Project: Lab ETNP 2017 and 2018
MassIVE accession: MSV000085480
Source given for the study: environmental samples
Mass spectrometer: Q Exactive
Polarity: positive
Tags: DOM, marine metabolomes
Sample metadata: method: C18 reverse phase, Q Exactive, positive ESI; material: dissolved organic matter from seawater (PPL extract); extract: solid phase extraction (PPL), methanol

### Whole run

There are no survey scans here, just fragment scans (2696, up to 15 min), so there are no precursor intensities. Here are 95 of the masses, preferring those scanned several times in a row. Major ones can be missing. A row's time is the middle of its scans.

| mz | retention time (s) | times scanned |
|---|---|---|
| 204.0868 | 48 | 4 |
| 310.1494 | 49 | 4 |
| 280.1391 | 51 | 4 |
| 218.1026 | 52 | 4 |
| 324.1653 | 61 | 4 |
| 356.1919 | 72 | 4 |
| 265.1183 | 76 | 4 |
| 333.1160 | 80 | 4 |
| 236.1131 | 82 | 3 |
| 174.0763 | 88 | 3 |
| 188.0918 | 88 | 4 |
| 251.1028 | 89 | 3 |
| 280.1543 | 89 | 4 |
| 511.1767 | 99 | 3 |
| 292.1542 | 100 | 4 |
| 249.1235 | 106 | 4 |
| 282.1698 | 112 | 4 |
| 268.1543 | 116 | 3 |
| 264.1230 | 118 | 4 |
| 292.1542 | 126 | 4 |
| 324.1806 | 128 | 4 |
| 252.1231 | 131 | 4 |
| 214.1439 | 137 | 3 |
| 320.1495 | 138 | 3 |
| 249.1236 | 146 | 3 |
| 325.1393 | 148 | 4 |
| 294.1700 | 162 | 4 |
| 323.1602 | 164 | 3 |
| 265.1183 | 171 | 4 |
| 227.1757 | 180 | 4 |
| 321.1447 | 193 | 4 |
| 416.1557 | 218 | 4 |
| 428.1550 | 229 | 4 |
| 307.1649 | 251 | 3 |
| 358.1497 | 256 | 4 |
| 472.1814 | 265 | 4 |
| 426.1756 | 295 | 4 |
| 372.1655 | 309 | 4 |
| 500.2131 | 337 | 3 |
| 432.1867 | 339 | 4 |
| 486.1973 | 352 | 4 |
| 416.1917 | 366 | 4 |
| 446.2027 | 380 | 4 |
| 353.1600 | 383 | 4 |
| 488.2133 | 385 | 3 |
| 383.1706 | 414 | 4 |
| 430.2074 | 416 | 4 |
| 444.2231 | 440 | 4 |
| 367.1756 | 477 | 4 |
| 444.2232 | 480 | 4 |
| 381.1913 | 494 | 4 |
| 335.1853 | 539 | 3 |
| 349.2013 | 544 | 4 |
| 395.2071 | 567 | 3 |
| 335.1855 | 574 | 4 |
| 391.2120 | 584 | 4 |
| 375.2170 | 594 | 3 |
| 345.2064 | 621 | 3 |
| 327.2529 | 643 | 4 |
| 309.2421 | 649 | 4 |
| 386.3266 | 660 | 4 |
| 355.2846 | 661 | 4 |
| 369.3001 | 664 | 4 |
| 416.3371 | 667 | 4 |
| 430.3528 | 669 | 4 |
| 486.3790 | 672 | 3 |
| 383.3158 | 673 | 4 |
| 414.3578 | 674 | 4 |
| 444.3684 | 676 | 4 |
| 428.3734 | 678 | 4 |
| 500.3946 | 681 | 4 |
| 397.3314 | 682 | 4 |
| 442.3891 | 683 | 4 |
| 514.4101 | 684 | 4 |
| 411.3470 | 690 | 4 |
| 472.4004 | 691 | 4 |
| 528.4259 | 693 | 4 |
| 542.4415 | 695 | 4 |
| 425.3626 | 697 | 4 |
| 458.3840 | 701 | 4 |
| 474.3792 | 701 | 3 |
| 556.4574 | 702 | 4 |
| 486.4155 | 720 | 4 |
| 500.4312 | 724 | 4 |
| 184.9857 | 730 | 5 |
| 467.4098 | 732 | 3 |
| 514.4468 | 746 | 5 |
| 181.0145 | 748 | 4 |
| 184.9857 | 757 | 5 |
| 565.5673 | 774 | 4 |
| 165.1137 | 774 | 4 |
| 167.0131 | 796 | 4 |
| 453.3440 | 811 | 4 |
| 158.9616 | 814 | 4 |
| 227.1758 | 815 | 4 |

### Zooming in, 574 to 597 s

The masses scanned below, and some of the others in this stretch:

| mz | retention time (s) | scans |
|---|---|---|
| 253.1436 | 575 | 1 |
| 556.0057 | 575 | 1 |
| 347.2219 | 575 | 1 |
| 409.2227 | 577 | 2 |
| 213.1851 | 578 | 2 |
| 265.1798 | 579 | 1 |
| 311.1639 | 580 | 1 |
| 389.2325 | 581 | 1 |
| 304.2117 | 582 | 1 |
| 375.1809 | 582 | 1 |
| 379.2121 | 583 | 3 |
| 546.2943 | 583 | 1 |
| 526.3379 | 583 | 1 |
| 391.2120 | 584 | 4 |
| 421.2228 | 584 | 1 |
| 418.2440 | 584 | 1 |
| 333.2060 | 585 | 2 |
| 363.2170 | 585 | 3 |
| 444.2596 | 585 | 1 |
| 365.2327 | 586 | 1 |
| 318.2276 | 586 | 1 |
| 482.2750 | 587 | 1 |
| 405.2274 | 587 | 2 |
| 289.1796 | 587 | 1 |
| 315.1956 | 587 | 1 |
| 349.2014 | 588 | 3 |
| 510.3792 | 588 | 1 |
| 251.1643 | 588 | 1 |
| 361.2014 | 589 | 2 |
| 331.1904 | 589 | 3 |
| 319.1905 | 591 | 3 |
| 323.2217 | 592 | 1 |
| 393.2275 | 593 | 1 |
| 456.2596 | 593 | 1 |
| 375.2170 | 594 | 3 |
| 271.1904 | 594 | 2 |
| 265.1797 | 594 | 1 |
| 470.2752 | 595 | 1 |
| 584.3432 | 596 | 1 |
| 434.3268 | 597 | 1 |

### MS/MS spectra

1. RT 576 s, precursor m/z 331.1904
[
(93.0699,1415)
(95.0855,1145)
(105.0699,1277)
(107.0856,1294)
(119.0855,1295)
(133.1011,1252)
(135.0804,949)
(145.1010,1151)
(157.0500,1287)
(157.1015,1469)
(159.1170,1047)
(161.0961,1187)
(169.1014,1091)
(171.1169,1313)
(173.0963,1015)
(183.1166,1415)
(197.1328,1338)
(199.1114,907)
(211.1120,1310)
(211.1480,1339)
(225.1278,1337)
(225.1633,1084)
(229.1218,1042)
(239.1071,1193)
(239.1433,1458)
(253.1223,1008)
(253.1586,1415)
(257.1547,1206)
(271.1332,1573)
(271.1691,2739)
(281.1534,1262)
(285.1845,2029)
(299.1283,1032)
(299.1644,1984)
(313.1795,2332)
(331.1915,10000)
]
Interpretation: Assigned ions: 313.1795 C20H25O3+, 299.1644 C19H23O3+, 285.1845 C19H25O2+, 271.1691 C18H23O2+. Ion formula C20H27O4+; adduct and structure open. Estimated probability 1.00.

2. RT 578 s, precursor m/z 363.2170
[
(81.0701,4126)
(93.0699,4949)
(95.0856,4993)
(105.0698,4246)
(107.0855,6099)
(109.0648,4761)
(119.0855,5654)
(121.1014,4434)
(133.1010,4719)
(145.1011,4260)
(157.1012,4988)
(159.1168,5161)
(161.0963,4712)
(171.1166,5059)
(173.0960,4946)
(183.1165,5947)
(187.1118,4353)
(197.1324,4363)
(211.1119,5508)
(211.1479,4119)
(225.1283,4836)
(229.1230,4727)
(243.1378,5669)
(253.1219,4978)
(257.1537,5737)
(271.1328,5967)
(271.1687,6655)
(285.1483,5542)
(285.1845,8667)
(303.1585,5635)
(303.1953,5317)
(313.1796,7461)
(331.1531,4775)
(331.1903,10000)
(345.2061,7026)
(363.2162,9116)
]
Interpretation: Ion formula C21H31O5+; adduct and structure open. Estimated probability 1.00.

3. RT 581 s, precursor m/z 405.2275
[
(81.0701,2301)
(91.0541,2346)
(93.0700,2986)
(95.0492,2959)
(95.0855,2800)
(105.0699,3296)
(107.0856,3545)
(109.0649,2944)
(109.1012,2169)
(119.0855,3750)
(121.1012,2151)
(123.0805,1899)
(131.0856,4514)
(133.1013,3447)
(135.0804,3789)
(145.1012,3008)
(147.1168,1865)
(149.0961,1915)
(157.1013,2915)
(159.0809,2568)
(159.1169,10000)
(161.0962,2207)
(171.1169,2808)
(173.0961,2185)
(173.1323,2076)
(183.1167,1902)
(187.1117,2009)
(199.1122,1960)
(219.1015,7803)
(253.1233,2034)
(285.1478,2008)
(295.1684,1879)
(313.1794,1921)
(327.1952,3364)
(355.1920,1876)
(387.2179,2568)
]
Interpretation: Assigned ions: 219.1015 C13H15O3+, 159.1169 C12H15+, 131.0856 C10H11+. Ion formula C23H33O6+; adduct and structure open. Estimated probability 1.00.

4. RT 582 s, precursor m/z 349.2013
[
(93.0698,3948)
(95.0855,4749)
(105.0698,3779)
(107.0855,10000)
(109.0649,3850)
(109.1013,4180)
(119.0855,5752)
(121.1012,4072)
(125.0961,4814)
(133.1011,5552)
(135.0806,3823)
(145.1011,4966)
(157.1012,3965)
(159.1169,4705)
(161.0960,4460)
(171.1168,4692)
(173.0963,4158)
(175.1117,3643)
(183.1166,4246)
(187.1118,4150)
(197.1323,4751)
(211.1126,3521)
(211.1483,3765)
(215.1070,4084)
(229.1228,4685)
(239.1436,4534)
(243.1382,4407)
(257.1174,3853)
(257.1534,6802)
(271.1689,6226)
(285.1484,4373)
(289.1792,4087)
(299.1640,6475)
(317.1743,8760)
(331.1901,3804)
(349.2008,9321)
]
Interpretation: Fragment formulas: 317.1743 C19H25O4+, 107.0855 C8H11+. Ion formula C20H29O5+; adduct and structure open. Estimated probability 1.00.

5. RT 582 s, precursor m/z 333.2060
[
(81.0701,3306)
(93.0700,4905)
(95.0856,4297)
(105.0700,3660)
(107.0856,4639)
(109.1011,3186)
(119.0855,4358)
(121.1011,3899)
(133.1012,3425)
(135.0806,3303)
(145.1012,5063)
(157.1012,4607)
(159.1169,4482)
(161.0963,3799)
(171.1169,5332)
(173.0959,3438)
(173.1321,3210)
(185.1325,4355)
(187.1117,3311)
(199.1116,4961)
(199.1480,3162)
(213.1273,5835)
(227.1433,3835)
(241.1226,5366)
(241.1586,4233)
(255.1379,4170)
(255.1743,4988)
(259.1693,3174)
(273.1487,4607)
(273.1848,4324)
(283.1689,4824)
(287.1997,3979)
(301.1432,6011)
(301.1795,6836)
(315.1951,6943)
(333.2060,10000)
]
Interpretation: Fragments: 315.1951 C20H27O3+, 301.1795 C19H25O3+. Ion formula C20H29O4+; adduct and structure open. Estimated probability 0.99.

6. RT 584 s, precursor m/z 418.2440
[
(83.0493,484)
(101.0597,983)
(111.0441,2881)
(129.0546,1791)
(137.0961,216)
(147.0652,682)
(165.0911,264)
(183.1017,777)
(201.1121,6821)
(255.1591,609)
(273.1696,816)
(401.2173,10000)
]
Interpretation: Fragments: 401.2173 C20H33O8+, 201.1121 C10H17O4+, 129.0546 C6H9O3+, 111.0441 C6H7O2+. Ion formula C20H36NO8+; adduct and structure open. Estimated probability 1.00.

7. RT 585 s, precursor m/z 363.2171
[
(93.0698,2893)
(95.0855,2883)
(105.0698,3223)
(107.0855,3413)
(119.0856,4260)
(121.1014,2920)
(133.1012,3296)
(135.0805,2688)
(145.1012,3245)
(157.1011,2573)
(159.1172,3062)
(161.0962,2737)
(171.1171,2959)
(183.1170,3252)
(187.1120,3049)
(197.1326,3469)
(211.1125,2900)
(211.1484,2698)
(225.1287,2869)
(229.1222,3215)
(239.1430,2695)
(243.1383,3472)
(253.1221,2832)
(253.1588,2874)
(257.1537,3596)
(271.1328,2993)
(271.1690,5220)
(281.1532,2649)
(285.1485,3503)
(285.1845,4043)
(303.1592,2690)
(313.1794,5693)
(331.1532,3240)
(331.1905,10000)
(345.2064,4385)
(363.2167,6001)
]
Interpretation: Assigned product ions: 331.1905 C20H27O4+, 313.1794 C20H25O3+. Likely formula C21H30O5 ([M+H]+, ion C21H31O5+). Estimated probability 0.72.

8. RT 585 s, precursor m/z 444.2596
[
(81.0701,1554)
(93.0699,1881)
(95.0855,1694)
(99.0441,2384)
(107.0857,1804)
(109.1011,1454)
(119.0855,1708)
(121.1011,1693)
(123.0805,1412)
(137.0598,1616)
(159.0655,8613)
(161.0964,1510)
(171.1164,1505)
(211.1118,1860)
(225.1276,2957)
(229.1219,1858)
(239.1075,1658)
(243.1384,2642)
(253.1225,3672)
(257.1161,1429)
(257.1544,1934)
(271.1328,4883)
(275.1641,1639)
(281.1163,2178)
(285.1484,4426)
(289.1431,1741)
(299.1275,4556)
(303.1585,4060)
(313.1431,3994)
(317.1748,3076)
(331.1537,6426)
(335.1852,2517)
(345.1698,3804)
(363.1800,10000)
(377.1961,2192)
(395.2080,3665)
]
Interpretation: Ion formula probably C22H38NO8+. This ion alone may not settle the call. Estimated probability 0.56.

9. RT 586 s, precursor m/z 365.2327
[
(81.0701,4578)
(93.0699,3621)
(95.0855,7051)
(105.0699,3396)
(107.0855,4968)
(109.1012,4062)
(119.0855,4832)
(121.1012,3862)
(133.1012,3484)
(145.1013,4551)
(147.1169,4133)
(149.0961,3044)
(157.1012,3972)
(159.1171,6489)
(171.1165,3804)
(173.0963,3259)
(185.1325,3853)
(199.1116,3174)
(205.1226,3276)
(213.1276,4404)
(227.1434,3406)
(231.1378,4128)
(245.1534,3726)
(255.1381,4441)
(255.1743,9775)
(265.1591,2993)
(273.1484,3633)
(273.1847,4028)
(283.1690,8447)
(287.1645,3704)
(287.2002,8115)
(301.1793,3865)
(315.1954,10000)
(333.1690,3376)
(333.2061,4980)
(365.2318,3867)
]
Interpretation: Losses from the precursor: CH4O to 333.2061. Assigned product ions: 315.1954 C20H27O3+, 283.1690 C19H23O2+, 255.1743 C18H23O+. Likely formula C21H32O5 ([M+H]+, ion C21H33O5+). Estimated probability 0.85.

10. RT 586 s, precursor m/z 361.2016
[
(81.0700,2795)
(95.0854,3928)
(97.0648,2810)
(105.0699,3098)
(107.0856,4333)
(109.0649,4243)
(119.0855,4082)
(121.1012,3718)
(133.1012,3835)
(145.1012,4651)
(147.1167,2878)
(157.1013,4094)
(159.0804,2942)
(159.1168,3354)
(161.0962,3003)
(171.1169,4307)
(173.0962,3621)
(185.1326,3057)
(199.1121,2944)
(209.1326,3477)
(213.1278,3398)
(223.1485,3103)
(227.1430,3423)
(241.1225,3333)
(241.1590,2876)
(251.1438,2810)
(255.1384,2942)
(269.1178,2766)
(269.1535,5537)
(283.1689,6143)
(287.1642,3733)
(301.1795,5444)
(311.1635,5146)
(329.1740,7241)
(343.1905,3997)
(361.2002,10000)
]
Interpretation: Assigned ions: 329.1740 C20H25O4+, 283.1689 C19H23O2+, 269.1535 C18H21O2+. Ion formula C21H29O5+; adduct and structure open. Estimated probability 1.00.

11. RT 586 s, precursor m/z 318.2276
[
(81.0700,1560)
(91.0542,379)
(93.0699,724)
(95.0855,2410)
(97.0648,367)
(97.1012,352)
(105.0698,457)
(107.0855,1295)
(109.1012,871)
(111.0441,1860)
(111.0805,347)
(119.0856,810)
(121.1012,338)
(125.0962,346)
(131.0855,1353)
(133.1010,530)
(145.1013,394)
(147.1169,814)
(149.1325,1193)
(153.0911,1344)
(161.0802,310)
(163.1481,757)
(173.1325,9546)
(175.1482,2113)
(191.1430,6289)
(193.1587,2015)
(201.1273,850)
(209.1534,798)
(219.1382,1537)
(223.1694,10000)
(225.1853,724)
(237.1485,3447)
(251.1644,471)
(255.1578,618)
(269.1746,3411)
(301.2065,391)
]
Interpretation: Assigned product ions: 237.1485 C14H21O3+, 223.1694 C14H23O2+, 191.1430 C13H19O+, 173.1325 C13H17+. Likely formula C16H28O5 ([M+NH4]+, ion C16H32NO5+). Estimated probability 0.98.

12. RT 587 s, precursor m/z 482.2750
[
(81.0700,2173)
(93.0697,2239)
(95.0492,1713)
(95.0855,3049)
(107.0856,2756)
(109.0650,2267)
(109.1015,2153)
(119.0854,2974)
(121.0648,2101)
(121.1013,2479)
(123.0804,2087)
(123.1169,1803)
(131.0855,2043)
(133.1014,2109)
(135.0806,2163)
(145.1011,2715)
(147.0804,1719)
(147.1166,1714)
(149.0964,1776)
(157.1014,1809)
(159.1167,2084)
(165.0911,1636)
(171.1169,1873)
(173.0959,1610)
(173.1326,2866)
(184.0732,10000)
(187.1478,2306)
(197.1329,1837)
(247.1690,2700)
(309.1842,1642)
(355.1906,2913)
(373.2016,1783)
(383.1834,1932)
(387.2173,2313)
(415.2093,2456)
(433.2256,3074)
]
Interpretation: Low-mass fragments fit 173.1326 C13H17+, 145.1011 C11H13+, 119.0854 C9H11+, 107.0856 C8H11+, 95.0855 C7H11+.

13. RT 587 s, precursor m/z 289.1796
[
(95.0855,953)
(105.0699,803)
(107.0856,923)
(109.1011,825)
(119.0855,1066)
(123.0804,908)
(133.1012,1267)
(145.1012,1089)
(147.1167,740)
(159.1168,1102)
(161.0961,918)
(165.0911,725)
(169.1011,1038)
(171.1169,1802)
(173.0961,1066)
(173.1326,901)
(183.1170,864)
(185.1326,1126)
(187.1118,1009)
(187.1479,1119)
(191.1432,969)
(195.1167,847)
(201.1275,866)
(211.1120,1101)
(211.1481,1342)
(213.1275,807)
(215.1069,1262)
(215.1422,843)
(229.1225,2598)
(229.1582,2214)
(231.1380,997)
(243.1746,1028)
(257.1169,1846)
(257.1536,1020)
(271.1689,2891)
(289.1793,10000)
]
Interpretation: Peaks explained: 271.1689 C18H23O2+, 229.1582 C16H21O+, 229.1225 C15H17O2+. Ion formula C18H25O3+; adduct and structure open. Estimated probability 0.98.

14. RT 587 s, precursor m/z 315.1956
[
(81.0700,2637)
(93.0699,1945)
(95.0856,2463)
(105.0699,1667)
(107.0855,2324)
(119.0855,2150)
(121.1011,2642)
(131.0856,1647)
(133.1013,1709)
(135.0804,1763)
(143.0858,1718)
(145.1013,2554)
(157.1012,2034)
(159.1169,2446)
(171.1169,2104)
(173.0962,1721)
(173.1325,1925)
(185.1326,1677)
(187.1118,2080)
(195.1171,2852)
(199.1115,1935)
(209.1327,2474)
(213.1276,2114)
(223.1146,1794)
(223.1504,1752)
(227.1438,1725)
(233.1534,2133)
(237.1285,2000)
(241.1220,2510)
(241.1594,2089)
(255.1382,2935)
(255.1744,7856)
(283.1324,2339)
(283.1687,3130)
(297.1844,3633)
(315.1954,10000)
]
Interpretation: Fragments: 297.1844 C20H25O2+, 255.1744 C18H23O+. Ion formula C20H27O3+; adduct and structure open. Estimated probability 1.00.

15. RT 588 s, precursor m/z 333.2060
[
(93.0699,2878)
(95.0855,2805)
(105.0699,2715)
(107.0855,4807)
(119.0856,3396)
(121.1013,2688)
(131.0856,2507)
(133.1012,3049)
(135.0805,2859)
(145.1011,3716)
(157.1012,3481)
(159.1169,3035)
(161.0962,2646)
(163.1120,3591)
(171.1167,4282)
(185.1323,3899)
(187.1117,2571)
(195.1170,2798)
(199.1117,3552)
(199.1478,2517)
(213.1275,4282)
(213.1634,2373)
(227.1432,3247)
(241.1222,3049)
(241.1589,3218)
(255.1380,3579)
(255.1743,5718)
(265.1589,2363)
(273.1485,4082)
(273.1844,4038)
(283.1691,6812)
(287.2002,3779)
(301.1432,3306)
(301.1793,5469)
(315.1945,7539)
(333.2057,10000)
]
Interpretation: Fragment formulas: 315.1945 C20H27O3+, 301.1793 C19H25O3+, 283.1691 C19H23O2+, 255.1743 C18H23O+, 171.1167 C13H15+, 107.0855 C8H11+. Ion formula C20H29O4+; adduct and structure open. Estimated probability 1.00.

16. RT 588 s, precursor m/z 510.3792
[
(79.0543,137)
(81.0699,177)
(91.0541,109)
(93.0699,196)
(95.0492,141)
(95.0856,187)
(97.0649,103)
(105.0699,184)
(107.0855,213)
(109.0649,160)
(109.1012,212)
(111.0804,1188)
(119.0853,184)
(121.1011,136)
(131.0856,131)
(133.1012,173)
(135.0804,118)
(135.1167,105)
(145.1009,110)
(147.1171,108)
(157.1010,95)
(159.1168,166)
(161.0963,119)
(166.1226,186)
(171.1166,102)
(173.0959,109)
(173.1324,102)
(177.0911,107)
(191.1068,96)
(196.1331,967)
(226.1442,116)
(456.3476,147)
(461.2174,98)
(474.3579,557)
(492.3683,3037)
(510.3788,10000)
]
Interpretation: Fragment formulas: 492.3683 C29H50NO5+, 111.0804 C7H11O+. Likely formula C29H51NO6 ([M+H]+, ion C29H52NO6+). Estimated probability 0.71.

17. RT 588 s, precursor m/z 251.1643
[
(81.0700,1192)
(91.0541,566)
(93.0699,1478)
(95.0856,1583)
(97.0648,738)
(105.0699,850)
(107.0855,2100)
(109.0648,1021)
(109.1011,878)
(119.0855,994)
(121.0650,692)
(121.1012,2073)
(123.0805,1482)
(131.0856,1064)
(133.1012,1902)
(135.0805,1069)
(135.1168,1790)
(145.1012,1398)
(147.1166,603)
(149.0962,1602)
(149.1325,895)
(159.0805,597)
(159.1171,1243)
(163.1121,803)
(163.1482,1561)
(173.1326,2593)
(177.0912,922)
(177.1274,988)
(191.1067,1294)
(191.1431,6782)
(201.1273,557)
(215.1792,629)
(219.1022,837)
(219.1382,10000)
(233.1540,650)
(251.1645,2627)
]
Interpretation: Fragments: 219.1382 C14H19O2+, 191.1431 C13H19O+, 173.1326 C13H17+, 107.0855 C8H11+. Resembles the [M+H]+ spectrum of Methyl jasmonate (CCC=CCC1C(=O)CCC1CC(=O)OC, m/z 225.1485); the precursor differs by +C2H2. (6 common, 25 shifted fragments) So [M+H]+ of C15H22O3. Reads as C2H2 more (two carbons and a double bond). The formula is firmer than the structure.

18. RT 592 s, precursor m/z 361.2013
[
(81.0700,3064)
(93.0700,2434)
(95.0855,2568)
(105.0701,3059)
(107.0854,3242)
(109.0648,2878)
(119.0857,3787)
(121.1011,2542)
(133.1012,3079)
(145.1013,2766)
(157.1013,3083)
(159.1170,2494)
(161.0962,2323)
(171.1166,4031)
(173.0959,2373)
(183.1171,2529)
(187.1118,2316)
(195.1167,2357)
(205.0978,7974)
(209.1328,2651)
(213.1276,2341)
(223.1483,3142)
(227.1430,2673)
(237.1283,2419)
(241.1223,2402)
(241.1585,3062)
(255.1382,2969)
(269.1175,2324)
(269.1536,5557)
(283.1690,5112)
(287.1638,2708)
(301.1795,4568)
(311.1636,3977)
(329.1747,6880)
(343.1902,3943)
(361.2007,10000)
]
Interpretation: Losses from the precursor: H2O to 343.1902, CH4O to 329.1747, C2H4O2 to 301.1795. Assigned ions: 329.1747 C20H25O4+, 283.1690 C19H23O2+, 269.1536 C18H21O2+. Ion formula C21H29O5+; adduct and structure open. Estimated probability 1.00.

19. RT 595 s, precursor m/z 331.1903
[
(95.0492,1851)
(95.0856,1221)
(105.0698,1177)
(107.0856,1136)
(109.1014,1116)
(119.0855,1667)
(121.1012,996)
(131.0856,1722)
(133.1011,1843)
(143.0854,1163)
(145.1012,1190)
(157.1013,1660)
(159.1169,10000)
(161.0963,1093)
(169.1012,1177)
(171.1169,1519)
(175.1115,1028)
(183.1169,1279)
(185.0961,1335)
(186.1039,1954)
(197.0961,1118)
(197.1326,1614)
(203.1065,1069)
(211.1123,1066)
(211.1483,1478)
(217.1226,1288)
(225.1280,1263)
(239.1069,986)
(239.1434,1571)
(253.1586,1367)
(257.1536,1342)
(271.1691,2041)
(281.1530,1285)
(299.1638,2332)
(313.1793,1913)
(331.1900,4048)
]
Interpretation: Peaks explained: 299.1638 C19H23O3+, 271.1691 C18H23O2+, 159.1169 C12H15+. Ion formula C20H27O4+; adduct and structure open. Estimated probability 0.99.

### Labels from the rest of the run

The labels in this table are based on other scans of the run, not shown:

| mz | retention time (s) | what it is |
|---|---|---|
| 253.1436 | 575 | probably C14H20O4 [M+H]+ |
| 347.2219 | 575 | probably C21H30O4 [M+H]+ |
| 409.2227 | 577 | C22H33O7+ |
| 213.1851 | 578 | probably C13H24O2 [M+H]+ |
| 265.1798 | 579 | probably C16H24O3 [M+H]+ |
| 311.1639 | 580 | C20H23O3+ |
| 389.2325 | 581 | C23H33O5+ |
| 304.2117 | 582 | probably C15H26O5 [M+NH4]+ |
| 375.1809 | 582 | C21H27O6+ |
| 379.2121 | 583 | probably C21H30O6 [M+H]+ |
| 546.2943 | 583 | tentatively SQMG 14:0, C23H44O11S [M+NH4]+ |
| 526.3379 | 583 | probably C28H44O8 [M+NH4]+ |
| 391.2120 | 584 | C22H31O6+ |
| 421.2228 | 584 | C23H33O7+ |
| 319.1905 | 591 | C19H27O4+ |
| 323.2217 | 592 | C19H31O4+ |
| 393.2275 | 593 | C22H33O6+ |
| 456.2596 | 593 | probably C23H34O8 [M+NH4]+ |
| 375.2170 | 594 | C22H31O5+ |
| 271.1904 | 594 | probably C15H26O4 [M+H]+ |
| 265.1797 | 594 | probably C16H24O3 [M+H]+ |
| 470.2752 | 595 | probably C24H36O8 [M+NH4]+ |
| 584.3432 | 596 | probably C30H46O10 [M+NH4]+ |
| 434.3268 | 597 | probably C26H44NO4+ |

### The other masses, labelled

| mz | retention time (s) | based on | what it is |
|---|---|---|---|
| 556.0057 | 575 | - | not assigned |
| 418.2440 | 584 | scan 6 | C20H36NO8+ |
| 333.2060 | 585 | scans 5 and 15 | C20H29O4+ |
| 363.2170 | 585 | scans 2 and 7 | probably C21H30O5 [M+H]+ |
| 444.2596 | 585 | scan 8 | tentatively C22H38NO8+ |
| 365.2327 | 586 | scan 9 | probably C21H32O5 [M+H]+ |
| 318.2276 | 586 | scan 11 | probably C16H28O5 [M+NH4]+ |
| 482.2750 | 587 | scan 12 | not assigned |
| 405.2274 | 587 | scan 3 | C23H33O6+ |
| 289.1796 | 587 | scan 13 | C18H25O3+ |
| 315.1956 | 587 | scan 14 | C20H27O3+ |
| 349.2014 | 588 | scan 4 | C20H29O5+ |
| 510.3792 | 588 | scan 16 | probably C29H51NO6 [M+H]+ |
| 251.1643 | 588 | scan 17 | probably C15H22O3 [M+H]+ |
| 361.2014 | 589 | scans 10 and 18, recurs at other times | C21H29O5+ (perhaps background, or a peak's tail) |
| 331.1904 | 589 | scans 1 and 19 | C20H27O4+ |